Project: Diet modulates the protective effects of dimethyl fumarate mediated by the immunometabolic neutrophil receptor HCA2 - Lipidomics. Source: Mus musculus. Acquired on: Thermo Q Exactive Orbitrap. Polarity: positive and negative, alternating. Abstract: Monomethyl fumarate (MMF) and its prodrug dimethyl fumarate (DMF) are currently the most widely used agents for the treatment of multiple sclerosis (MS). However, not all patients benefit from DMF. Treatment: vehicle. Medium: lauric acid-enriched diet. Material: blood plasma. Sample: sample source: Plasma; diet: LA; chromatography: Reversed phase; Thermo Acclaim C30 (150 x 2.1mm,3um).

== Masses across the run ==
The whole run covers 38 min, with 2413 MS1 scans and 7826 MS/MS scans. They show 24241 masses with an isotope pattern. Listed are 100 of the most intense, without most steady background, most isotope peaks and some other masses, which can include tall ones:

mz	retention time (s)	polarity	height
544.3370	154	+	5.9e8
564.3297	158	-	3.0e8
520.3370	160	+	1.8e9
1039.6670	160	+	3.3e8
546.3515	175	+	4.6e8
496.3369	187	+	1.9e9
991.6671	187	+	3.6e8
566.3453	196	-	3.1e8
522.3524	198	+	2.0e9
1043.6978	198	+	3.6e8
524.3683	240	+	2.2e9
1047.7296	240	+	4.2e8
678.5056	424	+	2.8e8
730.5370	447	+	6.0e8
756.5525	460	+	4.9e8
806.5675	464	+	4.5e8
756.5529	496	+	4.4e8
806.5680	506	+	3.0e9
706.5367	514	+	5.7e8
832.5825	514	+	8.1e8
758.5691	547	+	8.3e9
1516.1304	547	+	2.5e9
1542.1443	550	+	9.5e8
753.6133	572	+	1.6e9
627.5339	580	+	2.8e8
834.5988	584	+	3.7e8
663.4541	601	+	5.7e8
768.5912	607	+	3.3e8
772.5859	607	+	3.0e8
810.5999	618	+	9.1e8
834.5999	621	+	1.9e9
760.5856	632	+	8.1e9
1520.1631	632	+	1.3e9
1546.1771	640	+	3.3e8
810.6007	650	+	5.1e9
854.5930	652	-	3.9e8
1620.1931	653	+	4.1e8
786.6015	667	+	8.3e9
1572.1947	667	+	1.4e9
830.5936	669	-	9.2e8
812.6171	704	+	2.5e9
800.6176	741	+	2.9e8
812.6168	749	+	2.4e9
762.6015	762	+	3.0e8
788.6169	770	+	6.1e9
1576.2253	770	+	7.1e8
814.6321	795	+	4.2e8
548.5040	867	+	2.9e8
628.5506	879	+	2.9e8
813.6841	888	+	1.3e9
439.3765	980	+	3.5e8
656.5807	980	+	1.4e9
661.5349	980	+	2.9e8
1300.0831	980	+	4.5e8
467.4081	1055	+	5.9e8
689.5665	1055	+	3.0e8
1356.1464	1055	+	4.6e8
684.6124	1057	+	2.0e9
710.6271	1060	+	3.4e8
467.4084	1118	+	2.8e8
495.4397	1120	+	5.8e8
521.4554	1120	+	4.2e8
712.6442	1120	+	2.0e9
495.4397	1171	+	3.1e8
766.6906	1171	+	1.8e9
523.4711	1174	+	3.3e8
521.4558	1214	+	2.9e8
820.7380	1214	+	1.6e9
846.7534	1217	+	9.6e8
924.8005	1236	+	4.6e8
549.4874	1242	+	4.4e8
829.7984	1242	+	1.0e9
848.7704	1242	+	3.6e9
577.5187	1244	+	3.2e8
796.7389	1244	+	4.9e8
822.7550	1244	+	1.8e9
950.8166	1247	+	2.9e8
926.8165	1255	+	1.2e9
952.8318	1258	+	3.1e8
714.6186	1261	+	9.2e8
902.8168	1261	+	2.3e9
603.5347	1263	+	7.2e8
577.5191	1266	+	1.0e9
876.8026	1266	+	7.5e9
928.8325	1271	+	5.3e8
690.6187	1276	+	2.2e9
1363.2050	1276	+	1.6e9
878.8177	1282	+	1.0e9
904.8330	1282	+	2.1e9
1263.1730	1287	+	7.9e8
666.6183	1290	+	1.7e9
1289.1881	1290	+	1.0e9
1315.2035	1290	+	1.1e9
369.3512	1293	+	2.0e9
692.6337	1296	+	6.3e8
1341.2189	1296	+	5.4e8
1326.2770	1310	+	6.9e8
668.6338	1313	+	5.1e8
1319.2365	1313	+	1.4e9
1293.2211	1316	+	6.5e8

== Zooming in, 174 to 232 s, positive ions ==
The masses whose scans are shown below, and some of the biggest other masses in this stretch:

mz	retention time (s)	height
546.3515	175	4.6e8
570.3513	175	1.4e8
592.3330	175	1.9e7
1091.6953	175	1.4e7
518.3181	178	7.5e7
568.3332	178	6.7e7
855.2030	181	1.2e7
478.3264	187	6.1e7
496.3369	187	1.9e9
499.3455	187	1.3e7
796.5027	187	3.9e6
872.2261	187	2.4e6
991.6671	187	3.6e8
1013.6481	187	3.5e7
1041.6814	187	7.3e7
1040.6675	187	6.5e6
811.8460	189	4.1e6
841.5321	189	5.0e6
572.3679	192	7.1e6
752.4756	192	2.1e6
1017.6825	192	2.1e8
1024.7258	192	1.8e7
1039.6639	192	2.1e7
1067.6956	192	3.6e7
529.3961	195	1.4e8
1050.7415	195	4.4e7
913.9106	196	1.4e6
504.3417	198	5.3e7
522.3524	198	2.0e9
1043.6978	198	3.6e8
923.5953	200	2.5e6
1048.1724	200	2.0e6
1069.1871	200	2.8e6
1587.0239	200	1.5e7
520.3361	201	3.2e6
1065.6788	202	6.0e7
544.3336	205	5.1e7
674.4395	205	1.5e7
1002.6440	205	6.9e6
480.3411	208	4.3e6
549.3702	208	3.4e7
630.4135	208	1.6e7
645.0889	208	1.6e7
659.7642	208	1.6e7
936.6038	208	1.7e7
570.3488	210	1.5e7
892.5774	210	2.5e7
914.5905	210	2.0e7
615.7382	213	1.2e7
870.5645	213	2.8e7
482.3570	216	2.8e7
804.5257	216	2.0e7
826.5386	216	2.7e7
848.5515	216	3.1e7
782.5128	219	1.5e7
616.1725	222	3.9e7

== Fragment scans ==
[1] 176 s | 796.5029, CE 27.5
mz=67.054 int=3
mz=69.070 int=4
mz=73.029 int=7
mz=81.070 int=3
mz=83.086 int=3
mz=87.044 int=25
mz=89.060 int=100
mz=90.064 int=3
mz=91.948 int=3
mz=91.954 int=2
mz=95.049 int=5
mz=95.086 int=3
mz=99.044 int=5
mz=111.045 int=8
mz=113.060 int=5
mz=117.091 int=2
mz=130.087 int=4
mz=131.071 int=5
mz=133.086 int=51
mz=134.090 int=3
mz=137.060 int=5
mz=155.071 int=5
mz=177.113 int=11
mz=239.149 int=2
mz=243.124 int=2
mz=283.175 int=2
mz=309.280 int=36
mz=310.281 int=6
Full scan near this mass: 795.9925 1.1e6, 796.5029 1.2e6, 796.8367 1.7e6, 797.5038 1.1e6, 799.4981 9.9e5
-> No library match. No formula scored well. Fragments with one fitting formula: 89.060 C4H9O2+, 87.044 C4H7O2+, 73.029 C3H5O2+. Commonly read as 89.060 (polyethylene glycol unit), though other structures fit. The spectrum may be mixed.

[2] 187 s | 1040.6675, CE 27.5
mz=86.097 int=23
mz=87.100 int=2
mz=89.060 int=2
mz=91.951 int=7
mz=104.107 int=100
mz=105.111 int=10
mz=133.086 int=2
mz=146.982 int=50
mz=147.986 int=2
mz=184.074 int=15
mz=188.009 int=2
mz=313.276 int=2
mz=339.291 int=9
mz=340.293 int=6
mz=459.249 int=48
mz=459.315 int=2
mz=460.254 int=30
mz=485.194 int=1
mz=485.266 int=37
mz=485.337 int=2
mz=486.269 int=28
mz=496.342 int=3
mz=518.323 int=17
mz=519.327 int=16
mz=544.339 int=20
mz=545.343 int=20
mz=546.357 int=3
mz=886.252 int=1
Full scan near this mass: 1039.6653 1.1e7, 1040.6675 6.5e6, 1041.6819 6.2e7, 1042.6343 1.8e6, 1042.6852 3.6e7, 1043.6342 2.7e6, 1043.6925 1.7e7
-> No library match. No formula scored well. Fragments with one fitting formula: 104.107 C5H14NO+, 86.097 C5H12N+. Commonly read as 104.107 (choline), though other structures fit.

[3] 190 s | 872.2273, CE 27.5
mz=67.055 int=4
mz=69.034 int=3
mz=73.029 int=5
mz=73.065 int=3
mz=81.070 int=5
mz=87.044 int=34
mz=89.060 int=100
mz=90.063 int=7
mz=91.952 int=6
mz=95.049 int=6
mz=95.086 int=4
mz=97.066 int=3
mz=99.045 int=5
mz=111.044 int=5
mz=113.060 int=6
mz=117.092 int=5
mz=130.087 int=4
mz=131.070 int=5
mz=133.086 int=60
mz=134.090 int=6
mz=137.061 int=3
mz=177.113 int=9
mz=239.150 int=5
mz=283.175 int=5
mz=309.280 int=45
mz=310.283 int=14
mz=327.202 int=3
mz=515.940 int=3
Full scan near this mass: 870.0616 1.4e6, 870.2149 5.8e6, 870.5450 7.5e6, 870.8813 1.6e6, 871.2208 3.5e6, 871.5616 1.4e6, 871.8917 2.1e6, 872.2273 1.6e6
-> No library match. No formula scored well. Fragments with one fitting formula: 89.060 C4H9O2+, 87.044 C4H7O2+. Commonly read as 89.060 (polyethylene glycol unit), though other structures fit. The spectrum may be mixed.

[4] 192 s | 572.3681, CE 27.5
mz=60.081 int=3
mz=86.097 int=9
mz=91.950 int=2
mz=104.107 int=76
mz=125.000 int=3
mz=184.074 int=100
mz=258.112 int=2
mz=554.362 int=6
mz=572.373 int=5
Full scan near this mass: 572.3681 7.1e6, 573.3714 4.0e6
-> LPC 22:4, C30H54NO7P, [M+H]+; lysophosphatidylcholine by its class-specific fragments.
Peaks: 572.373 C30H55NO7P+ precursor; 554.362 C30H53NO6P+; 184.074 C5H15NO4P+; 104.107 C5H14NO+; 86.097 C5H12N+

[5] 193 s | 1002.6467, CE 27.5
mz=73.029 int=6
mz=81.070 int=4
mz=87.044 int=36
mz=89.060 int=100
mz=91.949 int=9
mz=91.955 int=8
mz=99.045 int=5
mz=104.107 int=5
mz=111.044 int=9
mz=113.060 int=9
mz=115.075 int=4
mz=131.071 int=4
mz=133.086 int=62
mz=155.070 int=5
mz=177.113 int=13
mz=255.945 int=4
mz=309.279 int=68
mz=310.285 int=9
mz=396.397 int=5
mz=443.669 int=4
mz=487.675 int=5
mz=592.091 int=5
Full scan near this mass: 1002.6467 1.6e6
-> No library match. No formula scored well. Fragments with one fitting formula: 104.107 C5H14NO+, 89.060 C4H9O2+, 87.044 C4H7O2+, 73.029 C3H5O2+. Commonly read as 89.060 (polyethylene glycol unit), though other structures fit.

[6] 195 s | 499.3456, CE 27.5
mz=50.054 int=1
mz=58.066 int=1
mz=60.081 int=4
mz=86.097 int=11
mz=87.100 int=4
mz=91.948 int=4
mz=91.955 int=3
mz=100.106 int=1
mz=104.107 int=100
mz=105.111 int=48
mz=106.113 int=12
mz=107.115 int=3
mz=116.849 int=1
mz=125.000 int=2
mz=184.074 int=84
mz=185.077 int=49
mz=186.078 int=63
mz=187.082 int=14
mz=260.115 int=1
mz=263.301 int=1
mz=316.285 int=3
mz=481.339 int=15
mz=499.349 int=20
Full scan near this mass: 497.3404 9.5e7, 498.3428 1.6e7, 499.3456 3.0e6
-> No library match. No formula scored well. Losses from the precursor: H2O to 481.339. Fragments with one fitting formula: 104.107 C5H14NO+, 86.097 C5H12N+. Commonly read as 104.107 (choline), though other structures fit.

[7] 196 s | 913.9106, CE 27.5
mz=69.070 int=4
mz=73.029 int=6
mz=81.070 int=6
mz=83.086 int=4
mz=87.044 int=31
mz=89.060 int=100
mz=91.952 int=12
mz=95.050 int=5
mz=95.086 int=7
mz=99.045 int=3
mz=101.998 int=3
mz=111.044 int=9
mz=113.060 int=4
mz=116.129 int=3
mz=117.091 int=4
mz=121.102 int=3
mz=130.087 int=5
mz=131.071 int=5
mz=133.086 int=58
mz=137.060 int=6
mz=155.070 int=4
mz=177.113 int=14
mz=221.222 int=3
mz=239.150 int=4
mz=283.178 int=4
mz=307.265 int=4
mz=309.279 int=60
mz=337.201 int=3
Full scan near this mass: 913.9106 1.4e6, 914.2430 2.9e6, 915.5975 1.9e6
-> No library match. No formula scored well. Fragments with one fitting formula: 95.086 C7H11+, 89.060 C4H9O2+, 87.044 C4H7O2+, 81.070 C6H9+, 73.029 C3H5O2+. Commonly read as 89.060 (polyethylene glycol unit), though other structures fit. The spectrum may be mixed.

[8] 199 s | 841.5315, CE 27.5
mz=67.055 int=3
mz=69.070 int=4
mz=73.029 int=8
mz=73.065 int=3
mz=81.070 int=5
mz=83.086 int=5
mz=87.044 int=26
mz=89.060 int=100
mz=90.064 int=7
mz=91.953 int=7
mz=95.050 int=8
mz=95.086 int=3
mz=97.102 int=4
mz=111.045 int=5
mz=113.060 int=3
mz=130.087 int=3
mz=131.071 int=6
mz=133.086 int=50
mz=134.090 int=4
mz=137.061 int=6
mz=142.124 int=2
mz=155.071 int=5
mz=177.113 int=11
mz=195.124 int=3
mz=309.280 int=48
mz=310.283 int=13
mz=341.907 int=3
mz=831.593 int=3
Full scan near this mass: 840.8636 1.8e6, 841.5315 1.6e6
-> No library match. No formula scored well. Fragments with one fitting formula: 89.060 C4H9O2+, 87.044 C4H7O2+, 73.029 C3H5O2+. Commonly read as 89.060 (polyethylene glycol unit), though other structures fit.

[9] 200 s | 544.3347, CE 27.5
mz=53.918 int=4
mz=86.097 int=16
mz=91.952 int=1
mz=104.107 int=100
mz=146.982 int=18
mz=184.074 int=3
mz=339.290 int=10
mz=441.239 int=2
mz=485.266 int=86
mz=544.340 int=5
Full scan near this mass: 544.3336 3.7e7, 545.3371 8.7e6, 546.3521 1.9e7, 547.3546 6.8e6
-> [M+Na]+ of LPC 18:1, C26H52NO7P; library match, given at the level the spectrum supports. (lysophosphatidylcholine).
Peaks: 544.340 C26H52NNaO7P+ precursor; 441.239 C21H39NaO6P+; 146.982 C2H5NaO4P+; 104.107 C5H14NO+; 86.097 C5H12N+

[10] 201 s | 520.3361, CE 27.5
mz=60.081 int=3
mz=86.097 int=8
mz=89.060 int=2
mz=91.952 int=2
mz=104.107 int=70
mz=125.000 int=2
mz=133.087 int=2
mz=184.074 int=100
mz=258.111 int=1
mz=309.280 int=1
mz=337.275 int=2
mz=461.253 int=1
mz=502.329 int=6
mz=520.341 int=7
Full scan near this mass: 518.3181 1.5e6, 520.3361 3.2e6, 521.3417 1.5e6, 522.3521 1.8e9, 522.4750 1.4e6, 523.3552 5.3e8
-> A weak lead: LPC 18:2, C26H50NO7P, [M+H]+. (p = 0.66).
Peaks: 520.341 C26H51NO7P+ precursor; 502.329 C26H49NO6P+; 184.074 C5H15NO4P+; 104.107 C5H14NO+; 86.097 C5H12N+

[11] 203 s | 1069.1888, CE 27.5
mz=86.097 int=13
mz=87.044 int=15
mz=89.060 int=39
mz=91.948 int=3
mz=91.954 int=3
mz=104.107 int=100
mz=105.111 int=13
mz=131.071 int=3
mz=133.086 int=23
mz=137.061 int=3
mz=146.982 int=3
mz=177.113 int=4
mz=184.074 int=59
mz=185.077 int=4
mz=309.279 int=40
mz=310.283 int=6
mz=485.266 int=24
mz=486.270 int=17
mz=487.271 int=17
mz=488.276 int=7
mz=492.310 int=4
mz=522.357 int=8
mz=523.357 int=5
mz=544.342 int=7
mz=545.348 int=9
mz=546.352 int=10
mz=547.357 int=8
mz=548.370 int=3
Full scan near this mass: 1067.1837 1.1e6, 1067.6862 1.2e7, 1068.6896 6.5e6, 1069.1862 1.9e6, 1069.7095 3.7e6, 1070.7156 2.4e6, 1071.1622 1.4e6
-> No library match. No formula scored well. Fragments with one fitting formula: 104.107 C5H14NO+, 89.060 C4H9O2+, 87.044 C4H7O2+, 86.097 C5H12N+. Commonly read as 104.107 (choline), 89.060 (polyethylene glycol unit), though other structures fit. The spectrum may be mixed.

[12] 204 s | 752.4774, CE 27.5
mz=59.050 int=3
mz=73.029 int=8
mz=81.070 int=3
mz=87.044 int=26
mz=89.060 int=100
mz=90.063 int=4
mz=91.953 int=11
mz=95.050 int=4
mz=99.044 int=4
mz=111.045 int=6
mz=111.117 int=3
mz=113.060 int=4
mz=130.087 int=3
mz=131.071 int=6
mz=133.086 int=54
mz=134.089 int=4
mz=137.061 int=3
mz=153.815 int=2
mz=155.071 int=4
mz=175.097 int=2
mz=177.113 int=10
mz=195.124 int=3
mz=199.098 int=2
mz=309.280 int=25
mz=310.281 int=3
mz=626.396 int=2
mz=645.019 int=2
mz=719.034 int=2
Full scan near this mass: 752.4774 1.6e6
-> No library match. Tentative formulas, best first: C37H70NO14+, score 0.09. Fragments with one fitting formula: 89.060 C4H9O2+, 87.044 C4H7O2+, 73.029 C3H5O2+. Commonly read as 89.060 (polyethylene glycol unit), though other structures fit.

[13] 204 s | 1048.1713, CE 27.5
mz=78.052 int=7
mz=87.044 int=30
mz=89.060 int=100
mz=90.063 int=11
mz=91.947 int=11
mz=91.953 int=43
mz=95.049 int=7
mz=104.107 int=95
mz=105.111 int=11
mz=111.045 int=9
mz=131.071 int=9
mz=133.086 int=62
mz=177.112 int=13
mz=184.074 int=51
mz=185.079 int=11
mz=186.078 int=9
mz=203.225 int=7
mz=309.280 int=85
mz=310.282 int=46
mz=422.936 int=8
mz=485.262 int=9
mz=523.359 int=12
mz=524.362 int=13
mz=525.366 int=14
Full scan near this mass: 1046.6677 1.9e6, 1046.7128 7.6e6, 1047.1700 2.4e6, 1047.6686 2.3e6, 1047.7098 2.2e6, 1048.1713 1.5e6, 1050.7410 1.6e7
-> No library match. No formula scored well. Fragments with one fitting formula: 104.107 C5H14NO+, 89.060 C4H9O2+, 87.044 C4H7O2+. Commonly read as 104.107 (choline), 89.060 (polyethylene glycol unit), though other structures fit. The spectrum may be mixed.

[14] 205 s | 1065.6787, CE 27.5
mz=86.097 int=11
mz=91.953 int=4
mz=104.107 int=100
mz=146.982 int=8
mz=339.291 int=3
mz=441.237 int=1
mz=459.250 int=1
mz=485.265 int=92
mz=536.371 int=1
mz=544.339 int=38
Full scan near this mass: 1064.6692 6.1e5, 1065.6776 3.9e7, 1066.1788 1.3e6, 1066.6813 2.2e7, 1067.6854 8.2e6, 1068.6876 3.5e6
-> Appears at about the same time as scan 9, and together they fit one molecule, C26H52NO7P, as [M+Na]+ there and [2M+Na]+ here. The ion is then C52H104N2NaO14P2+.
Peaks: 146.982 C2H5NaO4P+; 104.107 C5H14NO+; 86.097 C5H12N+

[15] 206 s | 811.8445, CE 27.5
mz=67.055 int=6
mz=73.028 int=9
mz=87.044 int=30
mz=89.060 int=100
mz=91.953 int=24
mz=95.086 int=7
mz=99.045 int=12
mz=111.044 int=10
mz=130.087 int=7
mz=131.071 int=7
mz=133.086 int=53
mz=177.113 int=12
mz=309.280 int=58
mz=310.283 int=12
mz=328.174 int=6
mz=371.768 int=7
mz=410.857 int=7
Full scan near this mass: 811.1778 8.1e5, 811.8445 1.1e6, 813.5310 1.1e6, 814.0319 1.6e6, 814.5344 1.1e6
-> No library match. No formula scored well. Fragments with one fitting formula: 95.086 C7H11+, 89.060 C4H9O2+, 87.044 C4H7O2+, 73.028 C3H5O2+, 67.055 C5H7+. Commonly read as 89.060 (polyethylene glycol unit), though other structures fit.

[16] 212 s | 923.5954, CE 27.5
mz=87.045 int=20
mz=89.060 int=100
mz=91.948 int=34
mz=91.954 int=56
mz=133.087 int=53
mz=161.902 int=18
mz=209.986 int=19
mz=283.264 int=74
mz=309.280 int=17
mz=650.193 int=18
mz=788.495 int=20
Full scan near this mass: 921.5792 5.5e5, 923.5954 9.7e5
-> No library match. No formula scored well. Fragments with one fitting formula: 89.060 C4H9O2+, 87.045 C4H7O2+. Commonly read as 89.060 (polyethylene glycol unit), though other structures fit.

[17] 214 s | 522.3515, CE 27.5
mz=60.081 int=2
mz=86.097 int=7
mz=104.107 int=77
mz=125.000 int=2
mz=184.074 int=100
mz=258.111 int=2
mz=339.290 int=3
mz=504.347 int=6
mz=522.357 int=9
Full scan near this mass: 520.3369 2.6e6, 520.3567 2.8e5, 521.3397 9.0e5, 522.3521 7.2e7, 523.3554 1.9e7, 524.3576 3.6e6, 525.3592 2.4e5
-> [M+H]+ of LPC 18:1, C26H52NO7P; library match, given at the level the spectrum supports. Belongs to lysophosphatidylcholine.
Peaks: 522.357 C26H53NO7P+ precursor; 504.347 C26H51NO6P+; 339.290 C21H39O3+; 184.074 C5H15NO4P+; 104.107 C5H14NO+; 86.097 C5H12N+; 60.081 C3H10N+

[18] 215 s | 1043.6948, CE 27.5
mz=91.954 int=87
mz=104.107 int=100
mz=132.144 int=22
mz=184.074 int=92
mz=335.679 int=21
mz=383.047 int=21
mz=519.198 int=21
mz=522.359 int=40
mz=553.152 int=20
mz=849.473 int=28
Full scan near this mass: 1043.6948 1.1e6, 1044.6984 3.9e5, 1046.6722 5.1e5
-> Comes out with scan 17, and together they fit one molecule, C26H52NO7P, as [M+H]+ there and [2M+H]+ here. So this ion is probably C52H105N2O14P2+.

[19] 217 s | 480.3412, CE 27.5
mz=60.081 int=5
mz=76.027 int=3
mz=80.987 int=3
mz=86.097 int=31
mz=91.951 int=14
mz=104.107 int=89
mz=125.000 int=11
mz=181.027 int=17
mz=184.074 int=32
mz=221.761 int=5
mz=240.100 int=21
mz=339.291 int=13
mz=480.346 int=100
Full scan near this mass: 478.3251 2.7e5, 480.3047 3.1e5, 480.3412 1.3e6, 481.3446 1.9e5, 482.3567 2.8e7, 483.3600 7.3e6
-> C24H51NO6P+; most likely C24H50NO6P as [M+H]+. No structure assigned. (p = 0.92). Class: Glycerophospholipids.
Peaks: 480.346 C24H51NO6P+ precursor; 339.291 C21H39O3+; 240.100 C8H19NO5P+; 184.074 C5H15NO4P+; 181.027 C5H10O5P+; 125.000 C2H6O4P+; 104.107 C5H14NO+; 86.097 C5H12N+; 60.081 C3H10N+

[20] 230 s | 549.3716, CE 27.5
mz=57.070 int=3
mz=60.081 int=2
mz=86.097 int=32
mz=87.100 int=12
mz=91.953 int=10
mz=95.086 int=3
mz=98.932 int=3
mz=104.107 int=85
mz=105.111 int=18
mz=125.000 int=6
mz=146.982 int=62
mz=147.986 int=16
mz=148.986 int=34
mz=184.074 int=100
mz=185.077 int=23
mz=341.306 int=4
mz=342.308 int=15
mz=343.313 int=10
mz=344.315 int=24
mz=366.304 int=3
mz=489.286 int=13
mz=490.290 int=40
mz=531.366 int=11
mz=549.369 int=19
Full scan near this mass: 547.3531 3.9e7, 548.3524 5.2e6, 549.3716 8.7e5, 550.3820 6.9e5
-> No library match. No formula scored well. Losses from the precursor: H2O to 531.366. Fragments with one fitting formula: 104.107 C5H14NO+, 86.097 C5H12N+. Commonly read as 104.107 (choline), though other structures fit.

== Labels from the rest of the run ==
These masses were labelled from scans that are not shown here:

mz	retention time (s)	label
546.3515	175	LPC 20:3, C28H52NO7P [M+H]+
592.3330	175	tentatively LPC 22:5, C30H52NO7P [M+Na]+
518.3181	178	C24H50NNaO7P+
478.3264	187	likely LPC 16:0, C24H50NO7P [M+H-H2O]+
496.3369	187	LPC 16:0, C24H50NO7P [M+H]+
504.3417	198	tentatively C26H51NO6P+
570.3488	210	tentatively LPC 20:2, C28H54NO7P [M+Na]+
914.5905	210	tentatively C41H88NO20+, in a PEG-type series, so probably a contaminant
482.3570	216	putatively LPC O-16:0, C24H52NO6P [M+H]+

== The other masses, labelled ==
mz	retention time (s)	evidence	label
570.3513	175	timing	probably [M+H]+ of the molecule that gives 592.3330 (tentatively LPC 22:5)
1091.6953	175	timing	probably [2M+H]+ of the molecule that gives 546.3515 (LPC 20:3)
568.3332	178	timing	probably [M+Na]+ of the molecule that gives 546.3515 (LPC 20:3)
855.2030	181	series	likely a PEG-type polymer or detergent, one of a series with steps of C2H4O
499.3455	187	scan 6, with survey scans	probably an isotope peak of 496.3369
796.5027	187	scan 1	not assigned
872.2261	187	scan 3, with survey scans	probably an isotope peak of 871.5574
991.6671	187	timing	probably [2M+H]+ of the molecule that gives 496.3369 (LPC 16:0)
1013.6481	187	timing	probably [2M+Na]+ of the molecule that gives 496.3369 (LPC 16:0)
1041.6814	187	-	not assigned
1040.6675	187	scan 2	not assigned
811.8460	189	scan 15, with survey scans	probably an isotope peak of 811.1770
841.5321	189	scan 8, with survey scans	probably an isotope peak of 840.5284
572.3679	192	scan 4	LPC 22:4, C30H54NO7P [M+H]+
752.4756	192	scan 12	not assigned
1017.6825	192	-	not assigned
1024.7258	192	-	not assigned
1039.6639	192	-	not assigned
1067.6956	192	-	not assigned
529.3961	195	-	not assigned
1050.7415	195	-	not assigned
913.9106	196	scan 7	not assigned
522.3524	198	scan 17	putatively LPC 18:1, C26H52NO7P [M+H]+
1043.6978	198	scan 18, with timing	probably [2M+H]+ of the molecule that gives 522.3524 (putatively LPC 18:1)
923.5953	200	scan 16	not assigned
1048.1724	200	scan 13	not assigned
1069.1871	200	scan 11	not assigned
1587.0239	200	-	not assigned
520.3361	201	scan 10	tentatively LPC 18:2, C26H50NO7P [M+H]+
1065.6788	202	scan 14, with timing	probably [2M+Na]+ of the molecule that gives 522.3524 (putatively LPC 18:1)
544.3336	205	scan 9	putatively LPC 18:1, C26H52NO7P [M+Na]+
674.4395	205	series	likely a PEG-type polymer or detergent, one of a series with steps of C2H4O
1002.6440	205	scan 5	not assigned
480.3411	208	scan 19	probably C24H50NO6P [M+H]+
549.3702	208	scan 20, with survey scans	probably an isotope peak of 548.3670
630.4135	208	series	likely a PEG-type polymer or detergent, one of a series with steps of C2H4O
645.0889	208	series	likely a PEG-type polymer or detergent, one of a series with steps of C2H4O
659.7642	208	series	likely a PEG-type polymer or detergent, one of a series with steps of C2H4O
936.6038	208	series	likely a PEG-type polymer or detergent, one of a series with steps of C2H4O
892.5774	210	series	likely a PEG-type polymer or detergent, one of a series with steps of C2H4O
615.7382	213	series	likely a PEG-type polymer or detergent, one of a series with steps of C2H4O
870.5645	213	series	likely a PEG-type polymer or detergent, one of a series with steps of C2H4O
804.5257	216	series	likely a PEG-type polymer or detergent, one of a series with steps of C2H4O
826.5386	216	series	likely a PEG-type polymer or detergent, one of a series with steps of C2H4O
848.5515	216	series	likely a PEG-type polymer or detergent, one of a series with steps of C2H4O
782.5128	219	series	likely a PEG-type polymer or detergent, one of a series with steps of C2H4O
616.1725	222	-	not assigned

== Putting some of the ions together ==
- At 175 s, 3 masses probably come from one molecule, LPC 20:3 (C28H52NO7P): 546.3515 [M+H]+, 568.3332 [M+Na]+ and 1091.6953 [2M+H]+.
- At 175 s, 2 masses probably come from one molecule, tentatively LPC 22:5 (C30H52NO7P): 592.3330 [M+Na]+ and 570.3513 [M+H]+.
- At 187 s, 3 masses probably come from one molecule, LPC 16:0 (C24H50NO7P): 496.3369 [M+H]+, 991.6671 [2M+H]+ and 1013.6481 [2M+Na]+.
- At 198 s, 3 masses probably come from one molecule, putatively LPC 18:1 (C26H52NO7P): 522.3524 [M+H]+, 1043.6978 [2M+H]+ and 1065.6788 [2M+Na]+.